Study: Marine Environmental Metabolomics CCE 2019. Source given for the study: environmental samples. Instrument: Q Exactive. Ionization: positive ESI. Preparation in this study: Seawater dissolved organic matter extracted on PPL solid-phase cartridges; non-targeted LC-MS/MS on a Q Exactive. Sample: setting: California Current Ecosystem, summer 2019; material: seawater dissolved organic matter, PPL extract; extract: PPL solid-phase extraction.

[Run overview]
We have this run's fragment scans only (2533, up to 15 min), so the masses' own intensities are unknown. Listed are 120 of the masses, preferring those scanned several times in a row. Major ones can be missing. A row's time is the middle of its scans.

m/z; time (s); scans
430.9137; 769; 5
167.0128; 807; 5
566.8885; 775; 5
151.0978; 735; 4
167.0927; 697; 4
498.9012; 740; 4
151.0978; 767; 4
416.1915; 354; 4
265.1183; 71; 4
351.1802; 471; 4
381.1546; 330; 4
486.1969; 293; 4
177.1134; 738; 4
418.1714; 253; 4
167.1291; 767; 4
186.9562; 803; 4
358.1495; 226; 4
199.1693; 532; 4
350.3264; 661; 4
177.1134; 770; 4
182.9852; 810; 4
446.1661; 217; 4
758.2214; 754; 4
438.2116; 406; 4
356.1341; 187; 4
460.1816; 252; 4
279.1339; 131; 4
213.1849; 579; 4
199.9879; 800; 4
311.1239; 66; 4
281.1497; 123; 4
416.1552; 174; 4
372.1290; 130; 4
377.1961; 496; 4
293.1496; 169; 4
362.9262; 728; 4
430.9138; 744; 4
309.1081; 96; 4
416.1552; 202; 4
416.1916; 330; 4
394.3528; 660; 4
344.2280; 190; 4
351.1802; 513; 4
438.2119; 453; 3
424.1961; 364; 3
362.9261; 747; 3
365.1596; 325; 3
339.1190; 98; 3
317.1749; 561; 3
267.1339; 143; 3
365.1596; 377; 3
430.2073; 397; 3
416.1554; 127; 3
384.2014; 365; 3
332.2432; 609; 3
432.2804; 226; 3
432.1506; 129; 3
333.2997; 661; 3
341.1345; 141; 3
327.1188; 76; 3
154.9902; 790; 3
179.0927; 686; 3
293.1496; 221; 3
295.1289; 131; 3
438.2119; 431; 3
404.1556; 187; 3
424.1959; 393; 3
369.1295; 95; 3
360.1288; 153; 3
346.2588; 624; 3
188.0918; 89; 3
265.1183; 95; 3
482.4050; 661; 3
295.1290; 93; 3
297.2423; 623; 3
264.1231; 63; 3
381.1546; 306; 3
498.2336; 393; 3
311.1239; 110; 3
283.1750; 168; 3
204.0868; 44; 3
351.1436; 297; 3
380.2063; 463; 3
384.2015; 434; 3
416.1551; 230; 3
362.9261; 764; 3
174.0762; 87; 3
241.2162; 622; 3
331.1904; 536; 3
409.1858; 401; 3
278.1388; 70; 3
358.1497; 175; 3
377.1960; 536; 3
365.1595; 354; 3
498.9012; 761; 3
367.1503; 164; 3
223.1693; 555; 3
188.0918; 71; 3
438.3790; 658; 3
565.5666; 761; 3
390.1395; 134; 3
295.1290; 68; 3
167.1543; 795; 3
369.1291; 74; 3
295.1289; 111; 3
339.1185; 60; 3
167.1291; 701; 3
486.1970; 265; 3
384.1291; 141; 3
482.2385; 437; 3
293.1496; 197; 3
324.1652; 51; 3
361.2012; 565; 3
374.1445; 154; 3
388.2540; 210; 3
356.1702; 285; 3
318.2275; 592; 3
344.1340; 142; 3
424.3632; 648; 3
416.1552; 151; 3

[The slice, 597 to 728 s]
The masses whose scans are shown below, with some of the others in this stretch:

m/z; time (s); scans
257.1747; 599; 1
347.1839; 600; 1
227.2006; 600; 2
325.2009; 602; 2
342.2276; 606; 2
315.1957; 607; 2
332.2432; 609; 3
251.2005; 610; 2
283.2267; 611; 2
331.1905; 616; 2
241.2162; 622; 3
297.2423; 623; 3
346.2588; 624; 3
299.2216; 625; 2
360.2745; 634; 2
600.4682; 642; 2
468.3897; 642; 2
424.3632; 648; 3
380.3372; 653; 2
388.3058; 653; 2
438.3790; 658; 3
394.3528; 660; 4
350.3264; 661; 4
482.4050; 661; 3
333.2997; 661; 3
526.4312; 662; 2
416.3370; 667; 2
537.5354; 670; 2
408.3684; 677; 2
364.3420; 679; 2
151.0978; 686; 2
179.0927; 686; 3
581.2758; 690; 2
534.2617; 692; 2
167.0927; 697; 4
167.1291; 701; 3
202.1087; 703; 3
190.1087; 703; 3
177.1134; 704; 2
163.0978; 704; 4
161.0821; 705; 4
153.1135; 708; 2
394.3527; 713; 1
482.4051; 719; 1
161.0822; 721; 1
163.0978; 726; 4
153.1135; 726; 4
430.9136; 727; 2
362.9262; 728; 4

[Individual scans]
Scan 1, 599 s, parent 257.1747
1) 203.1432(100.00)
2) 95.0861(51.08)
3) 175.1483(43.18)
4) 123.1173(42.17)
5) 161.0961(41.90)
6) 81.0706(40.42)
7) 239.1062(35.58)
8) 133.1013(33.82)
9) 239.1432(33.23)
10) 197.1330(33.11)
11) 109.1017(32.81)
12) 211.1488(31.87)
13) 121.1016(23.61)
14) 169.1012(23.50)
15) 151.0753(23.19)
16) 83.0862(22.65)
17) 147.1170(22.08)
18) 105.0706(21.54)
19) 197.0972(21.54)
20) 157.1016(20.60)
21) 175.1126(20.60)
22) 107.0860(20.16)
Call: Ion C14H25O4+, likely [M+H]+ of C14H24O4; structure open. Confidence 0.85.
Fragment ions:
203.1432 C14H19O+
175.1483 C13H19+
175.1126 C12H15O+
169.1012 C13H13+
161.0961 C11H13O+
157.1016 C12H13+
147.1170 C11H15+
133.1013 C10H13+
123.1173 C9H15+
121.1016 C9H13+
109.1017 C8H13+
107.0860 C8H11+
105.0706 C8H9+
95.0861 C7H11+
83.0862 C6H11+
81.0706 C6H9+

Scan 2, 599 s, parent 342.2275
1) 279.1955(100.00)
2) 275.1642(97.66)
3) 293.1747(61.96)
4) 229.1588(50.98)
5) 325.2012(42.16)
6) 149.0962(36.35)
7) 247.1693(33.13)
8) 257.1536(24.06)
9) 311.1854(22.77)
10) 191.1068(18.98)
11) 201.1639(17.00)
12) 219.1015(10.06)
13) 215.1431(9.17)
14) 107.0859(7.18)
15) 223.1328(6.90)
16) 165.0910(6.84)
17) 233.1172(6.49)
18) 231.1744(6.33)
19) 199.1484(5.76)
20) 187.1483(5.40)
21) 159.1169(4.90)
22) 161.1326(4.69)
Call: Ion C18H32NO5+, likely [M+NH4]+ of C18H28O5; structure open.

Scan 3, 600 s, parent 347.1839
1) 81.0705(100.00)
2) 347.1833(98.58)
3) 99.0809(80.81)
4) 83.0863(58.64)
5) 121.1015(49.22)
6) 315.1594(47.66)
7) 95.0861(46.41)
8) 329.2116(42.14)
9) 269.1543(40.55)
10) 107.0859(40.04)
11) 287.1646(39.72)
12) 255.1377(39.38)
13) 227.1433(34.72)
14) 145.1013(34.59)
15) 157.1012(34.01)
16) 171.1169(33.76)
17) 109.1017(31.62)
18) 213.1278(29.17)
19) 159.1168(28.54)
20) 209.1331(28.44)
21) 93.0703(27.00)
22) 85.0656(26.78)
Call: Ion formula probably C18H28NaO5+. A better scan would help confirm this. Confidence 0.69.
Fragment ions:
347.1833 C18H28NaO5+ precursor
287.1646 C18H23O3+
269.1543 C18H21O2+
227.1433 C16H19O+
213.1278 C15H17O+
209.1331 C16H17+
171.1169 C13H15+
159.1168 C12H15+
157.1012 C12H13+
145.1013 C11H13+
121.1015 C9H13+
109.1017 C8H13+
107.0859 C8H11+
99.0809 C6H11O+
95.0861 C7H11+
93.0703 C7H9+
85.0656 C5H9O+
83.0863 C6H11+
81.0705 C6H9+

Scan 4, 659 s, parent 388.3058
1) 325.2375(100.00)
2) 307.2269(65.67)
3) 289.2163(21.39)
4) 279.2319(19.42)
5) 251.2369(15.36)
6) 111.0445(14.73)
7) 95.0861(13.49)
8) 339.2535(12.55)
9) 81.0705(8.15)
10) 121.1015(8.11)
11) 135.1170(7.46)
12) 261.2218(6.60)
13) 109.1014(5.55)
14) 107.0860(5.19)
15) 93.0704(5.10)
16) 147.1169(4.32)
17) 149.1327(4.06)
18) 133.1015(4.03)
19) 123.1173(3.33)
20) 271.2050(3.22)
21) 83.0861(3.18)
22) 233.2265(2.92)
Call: Ion C21H42NO5+, likely [M+NH4]+ of C21H38O5; structure open.

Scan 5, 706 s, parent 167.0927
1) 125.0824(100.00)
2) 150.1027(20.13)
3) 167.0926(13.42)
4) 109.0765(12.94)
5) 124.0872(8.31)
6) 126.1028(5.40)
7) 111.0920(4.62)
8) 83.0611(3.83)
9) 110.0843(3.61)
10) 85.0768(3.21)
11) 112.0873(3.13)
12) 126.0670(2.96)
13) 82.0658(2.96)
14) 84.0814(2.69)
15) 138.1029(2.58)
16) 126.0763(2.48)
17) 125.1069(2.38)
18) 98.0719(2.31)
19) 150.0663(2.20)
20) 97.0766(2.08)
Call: Ion C7H11N4O+, likely [M+H]+ of C7H10N4O; structure open. Confidence 0.93.
Fragment ions:
167.0926 C7H11N4O+ precursor
125.0824 C5H9N4+
124.0872 C6H10N3+
111.0920 C6H11N2+
109.0765 C6H9N2+
Possible structures for C7H10N4O [M+H]+ (probability):
CC(=O)Nc1nc(C)nc(C)n1 (in silico): 6%
CC(=O)Nc1nnc(C)c(C)n1 (in silico): 5%
N-[6-(methylamino)pyrimidin-4-yl]acetamide, CNc1cc(NC(C)=O)ncn1: 4%
none of these: 85%

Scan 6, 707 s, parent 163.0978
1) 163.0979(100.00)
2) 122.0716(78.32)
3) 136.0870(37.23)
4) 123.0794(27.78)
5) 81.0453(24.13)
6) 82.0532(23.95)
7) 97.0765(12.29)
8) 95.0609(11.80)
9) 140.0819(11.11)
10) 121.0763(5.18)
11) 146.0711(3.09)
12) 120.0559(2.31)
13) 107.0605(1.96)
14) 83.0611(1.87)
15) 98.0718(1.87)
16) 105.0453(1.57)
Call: The ion is C8H11N4+. Confidence 1.00.
Fragment ions:
163.0979 C8H11N4+ precursor
136.0870 C7H10N3+
123.0794 C6H9N3+•
122.0716 C6H8N3+
121.0763 C7H9N2+
97.0765 C5H9N2+
95.0609 C5H7N2+
81.0453 C4H5N2+

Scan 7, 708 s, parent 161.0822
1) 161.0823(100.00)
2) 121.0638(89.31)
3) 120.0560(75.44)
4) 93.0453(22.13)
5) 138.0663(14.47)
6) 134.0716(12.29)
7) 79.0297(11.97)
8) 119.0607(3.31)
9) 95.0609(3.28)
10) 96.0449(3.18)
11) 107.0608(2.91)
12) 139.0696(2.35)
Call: The ion is C8H9N4+. Confidence 1.00.
Fragment ions:
161.0823 C8H9N4+ precursor
134.0716 C7H8N3+
121.0638 C6H7N3+•
120.0560 C6H6N3+
93.0453 C5H5N2+
79.0297 C4H3N2+

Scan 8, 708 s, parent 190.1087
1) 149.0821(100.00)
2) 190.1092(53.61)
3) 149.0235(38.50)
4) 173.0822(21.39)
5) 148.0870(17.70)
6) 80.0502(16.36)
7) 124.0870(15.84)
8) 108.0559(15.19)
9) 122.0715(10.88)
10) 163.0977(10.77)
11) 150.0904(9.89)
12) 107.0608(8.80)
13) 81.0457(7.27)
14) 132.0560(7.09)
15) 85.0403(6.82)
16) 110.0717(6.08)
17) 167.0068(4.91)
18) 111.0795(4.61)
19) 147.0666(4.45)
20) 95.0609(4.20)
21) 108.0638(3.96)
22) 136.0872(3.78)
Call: The ion is C9H12N5+. Confidence 0.96.
Fragment ions:
190.1092 C9H12N5+ precursor
173.0822 C9H9N4+
163.0977 C8H11N4+
149.0821 C7H9N4+
148.0870 C8H10N3+
147.0666 C7H7N4+
132.0560 C7H6N3+
124.0870 C6H10N3+
122.0715 C6H8N3+
110.0717 C5H8N3+
108.0559 C5H6N3+
107.0608 C6H7N2+
95.0609 C5H7N2+
81.0457 C4H5N2+
80.0502 C5H6N+

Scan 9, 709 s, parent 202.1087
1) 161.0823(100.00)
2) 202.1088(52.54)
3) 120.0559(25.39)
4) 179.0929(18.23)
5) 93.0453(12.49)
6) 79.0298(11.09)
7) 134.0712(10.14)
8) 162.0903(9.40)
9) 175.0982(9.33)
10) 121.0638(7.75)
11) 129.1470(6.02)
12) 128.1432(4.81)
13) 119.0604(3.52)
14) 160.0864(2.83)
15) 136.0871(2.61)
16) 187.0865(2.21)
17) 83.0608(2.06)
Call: The ion is C10H12N5+. Confidence 0.99.
Fragment ions:
202.1088 C10H12N5+ precursor
175.0982 C9H11N4+
161.0823 C8H9N4+
134.0712 C7H8N3+
120.0559 C6H6N3+
93.0453 C5H5N2+
79.0298 C4H3N2+

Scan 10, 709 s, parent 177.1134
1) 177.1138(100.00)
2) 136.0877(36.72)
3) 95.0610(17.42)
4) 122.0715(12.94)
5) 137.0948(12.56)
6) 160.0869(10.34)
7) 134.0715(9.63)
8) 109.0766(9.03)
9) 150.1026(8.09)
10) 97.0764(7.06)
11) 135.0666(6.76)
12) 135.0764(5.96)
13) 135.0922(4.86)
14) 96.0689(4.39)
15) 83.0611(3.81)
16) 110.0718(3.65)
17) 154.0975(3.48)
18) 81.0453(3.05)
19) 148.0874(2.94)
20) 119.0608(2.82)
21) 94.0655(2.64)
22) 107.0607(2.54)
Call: The ion is C9H13N4+. Confidence 1.00.
Fragment ions:
177.1138 C9H13N4+ precursor
160.0869 C9H10N3+
150.1026 C8H12N3+
148.0874 C8H10N3+
137.0948 C7H11N3+•
136.0877 C7H10N3+
135.0922 C8H11N2+
135.0666 C6H7N4+
134.0715 C7H8N3+
122.0715 C6H8N3+
119.0608 C7H7N2+
110.0718 C5H8N3+
109.0766 C6H9N2+
107.0607 C6H7N2+
97.0764 C5H9N2+
95.0610 C5H7N2+
94.0655 C6H8N+
83.0611 C4H7N2+
81.0453 C4H5N2+

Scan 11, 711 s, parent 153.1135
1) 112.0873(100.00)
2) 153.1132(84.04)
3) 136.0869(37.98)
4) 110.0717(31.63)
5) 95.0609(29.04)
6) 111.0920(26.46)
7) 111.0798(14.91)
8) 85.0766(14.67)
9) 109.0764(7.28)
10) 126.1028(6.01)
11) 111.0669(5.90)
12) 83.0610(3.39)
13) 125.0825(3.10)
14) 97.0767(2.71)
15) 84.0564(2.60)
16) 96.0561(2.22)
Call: The ion is C7H13N4+. Confidence 1.00.
Fragment ions:
153.1132 C7H13N4+ precursor
136.0869 C7H10N3+
126.1028 C6H12N3+
112.0873 C5H10N3+
111.0920 C6H11N2+
111.0669 C4H7N4+
110.0717 C5H8N3+
109.0764 C6H9N2+
95.0609 C5H7N2+
85.0766 C4H9N2+

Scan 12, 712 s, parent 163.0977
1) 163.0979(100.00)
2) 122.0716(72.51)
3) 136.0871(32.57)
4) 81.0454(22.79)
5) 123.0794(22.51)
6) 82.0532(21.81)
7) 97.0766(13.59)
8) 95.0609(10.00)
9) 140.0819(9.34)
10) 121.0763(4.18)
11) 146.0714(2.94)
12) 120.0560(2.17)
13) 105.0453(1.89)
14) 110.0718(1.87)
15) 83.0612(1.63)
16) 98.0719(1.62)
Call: The ion is C8H11N4+. Confidence 1.00.
Fragment ions:
163.0979 C8H11N4+ precursor
146.0714 C8H8N3+
136.0871 C7H10N3+
123.0794 C6H9N3+•
122.0716 C6H8N3+
121.0763 C7H9N2+
97.0766 C5H9N2+
95.0609 C5H7N2+
81.0454 C4H5N2+

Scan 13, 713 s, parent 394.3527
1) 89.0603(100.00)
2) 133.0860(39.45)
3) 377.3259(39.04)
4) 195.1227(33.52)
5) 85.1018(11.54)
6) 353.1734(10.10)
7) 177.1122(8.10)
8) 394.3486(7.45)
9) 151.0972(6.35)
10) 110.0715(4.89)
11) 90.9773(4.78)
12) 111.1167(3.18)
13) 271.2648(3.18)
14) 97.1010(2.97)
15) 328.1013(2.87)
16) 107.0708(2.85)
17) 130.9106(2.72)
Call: Ion C21H48NO5+, likely [M+NH4]+ of C21H44O5; structure open. Confidence 0.93. Class: Organooxygen compounds.
Fragment ions:
195.1227 C8H19O5+
151.0972 C6H15O4+
85.1018 C6H13+
Possible structures for C21H44O5 [M+NH4]+ (probability):
2-[2-[2-(2-tridecoxyethoxy)ethoxy]ethoxy]ethanol, CCCCCCCCCCCCCOCCOCCOCCOCCO: 13%
2-[2-[2-(2-tridecan-7-yloxyethoxy)ethoxy]ethoxy]ethanol, CCCCCCC(CCCCCC)OCCOCCOCCOCCO: 6%
CCCCCCCCCCCC(C)OCCOCCOCCOCCO (in silico): 4%
none of these: 77%

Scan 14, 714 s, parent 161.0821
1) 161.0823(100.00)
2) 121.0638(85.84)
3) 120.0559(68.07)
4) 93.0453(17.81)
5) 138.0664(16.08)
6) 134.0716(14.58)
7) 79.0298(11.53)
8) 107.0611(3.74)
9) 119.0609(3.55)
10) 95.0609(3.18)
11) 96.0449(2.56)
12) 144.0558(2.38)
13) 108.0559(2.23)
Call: The ion is C8H9N4+. Confidence 1.00.
Fragment ions:
161.0823 C8H9N4+ precursor
134.0716 C7H8N3+
121.0638 C6H7N3+•
120.0559 C6H6N3+
119.0609 C7H7N2+
107.0611 C6H7N2+
93.0453 C5H5N2+
79.0298 C4H3N2+

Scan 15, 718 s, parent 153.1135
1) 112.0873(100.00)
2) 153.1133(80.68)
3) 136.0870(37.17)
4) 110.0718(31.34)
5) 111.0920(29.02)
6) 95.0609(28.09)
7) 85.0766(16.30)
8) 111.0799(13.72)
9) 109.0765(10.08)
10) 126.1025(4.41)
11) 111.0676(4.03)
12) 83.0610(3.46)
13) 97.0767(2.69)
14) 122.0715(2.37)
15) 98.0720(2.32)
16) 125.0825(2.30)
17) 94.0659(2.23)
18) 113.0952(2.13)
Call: The ion is C7H13N4+. Confidence 1.00.
Fragment ions:
153.1133 C7H13N4+ precursor
136.0870 C7H10N3+
126.1025 C6H12N3+
112.0873 C5H10N3+
111.0920 C6H11N2+
111.0676 C4H7N4+
110.0718 C5H8N3+
109.0765 C6H9N2+
95.0609 C5H7N2+
85.0766 C4H9N2+

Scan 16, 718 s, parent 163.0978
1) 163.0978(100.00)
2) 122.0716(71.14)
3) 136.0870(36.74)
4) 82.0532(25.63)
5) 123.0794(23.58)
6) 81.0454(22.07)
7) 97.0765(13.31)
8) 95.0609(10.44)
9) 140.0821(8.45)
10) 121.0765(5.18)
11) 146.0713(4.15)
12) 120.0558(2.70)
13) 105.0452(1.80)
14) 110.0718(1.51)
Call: The ion is C8H11N4+. Confidence 1.00.
Fragment ions:
163.0978 C8H11N4+ precursor
146.0713 C8H8N3+
136.0870 C7H10N3+
123.0794 C6H9N3+•
122.0716 C6H8N3+
121.0765 C7H9N2+
97.0765 C5H9N2+
95.0609 C5H7N2+
81.0454 C4H5N2+

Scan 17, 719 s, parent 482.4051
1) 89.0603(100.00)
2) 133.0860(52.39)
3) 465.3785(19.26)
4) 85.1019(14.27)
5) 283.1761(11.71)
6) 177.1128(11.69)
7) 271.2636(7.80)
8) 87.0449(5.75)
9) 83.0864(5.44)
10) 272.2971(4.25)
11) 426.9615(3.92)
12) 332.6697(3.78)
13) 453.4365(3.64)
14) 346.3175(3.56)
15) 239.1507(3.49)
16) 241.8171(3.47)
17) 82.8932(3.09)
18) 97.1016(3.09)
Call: Ion C25H56NO7+, likely [M+NH4]+ of C25H52O7; structure open. Confidence 0.96.
Fragment ions:
283.1761 C12H27O7+
87.0449 C4H7O2+
85.1019 C6H13+
83.0864 C6H11+

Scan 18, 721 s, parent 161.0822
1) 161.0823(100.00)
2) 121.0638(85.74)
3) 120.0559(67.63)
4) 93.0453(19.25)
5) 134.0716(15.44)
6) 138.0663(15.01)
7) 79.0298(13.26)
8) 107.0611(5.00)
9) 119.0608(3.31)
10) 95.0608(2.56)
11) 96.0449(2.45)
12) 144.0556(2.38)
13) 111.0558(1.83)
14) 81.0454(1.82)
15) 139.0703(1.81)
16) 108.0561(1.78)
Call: The ion is C8H9N4+. Confidence 1.00.
Fragment ions:
161.0823 C8H9N4+ precursor
134.0716 C7H8N3+
121.0638 C6H7N3+•
120.0559 C6H6N3+
107.0611 C6H7N2+
93.0453 C5H5N2+
79.0298 C4H3N2+

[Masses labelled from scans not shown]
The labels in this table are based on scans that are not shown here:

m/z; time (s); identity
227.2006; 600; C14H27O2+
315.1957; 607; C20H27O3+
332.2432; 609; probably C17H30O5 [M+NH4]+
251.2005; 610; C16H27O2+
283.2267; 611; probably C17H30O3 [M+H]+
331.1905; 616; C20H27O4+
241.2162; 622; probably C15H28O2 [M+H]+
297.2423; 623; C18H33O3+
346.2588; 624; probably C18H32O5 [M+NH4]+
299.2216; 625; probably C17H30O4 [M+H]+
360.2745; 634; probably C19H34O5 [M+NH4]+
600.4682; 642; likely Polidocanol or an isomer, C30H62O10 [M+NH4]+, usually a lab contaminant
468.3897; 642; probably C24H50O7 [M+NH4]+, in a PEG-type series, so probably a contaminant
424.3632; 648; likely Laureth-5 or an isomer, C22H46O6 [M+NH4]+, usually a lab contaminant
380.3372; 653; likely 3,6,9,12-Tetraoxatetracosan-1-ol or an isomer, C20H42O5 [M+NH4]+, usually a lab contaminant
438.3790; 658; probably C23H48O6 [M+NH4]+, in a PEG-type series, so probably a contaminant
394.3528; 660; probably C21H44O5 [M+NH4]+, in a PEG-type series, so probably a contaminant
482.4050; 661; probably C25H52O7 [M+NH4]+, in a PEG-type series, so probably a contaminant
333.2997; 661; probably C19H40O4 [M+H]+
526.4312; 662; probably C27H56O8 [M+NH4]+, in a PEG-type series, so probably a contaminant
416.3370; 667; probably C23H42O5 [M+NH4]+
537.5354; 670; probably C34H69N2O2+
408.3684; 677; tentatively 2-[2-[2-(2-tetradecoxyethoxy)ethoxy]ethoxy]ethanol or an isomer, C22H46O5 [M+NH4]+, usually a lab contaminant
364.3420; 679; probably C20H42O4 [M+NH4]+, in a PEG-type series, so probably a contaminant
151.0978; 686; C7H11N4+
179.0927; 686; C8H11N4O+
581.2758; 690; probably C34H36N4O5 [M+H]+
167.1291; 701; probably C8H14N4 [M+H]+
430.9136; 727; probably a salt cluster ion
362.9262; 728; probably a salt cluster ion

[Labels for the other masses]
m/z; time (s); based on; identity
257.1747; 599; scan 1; probably C14H24O4 [M+H]+
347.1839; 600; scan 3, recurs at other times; tentatively C18H28NaO5+ (perhaps background, or a peak's tail)
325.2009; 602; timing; probably [M+H]+ of the molecule that gives 342.2276 (C18H28O5)
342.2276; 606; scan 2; probably C18H28O5 [M+NH4]+
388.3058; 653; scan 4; probably C21H38O5 [M+NH4]+
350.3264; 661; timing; probably [M+NH4]+ of the molecule that gives 333.2997 (C19H40O4)
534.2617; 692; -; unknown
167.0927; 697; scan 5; probably C7H10N4O [M+H]+
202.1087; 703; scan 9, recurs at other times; C10H12N5+ (perhaps background, or a peak's tail)
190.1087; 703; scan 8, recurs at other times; C9H12N5+ (perhaps background, or a peak's tail)
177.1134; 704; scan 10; C9H13N4+
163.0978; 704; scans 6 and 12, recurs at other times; C8H11N4+ (perhaps background, or a peak's tail)
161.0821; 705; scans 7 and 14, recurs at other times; C8H9N4+ (perhaps background, or a peak's tail)
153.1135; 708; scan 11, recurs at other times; C7H13N4+ (perhaps background, or a peak's tail)
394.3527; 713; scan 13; probably C21H44O5 [M+NH4]+
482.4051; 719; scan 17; probably C25H52O7 [M+NH4]+
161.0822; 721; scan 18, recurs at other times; C8H9N4+ (perhaps background, or a peak's tail)
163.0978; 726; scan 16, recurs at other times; C8H11N4+ (perhaps background, or a peak's tail)
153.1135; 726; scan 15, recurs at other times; C7H13N4+ (perhaps background, or a peak's tail)

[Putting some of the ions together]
- At 606 s, 2 masses probably come from one molecule, C18H28O5: 342.2276 [M+NH4]+ and 325.2009 [M+H]+.
- At 661 s, 2 masses probably come from one molecule, C19H40O4: 333.2997 [M+H]+ and 350.3264 [M+NH4]+.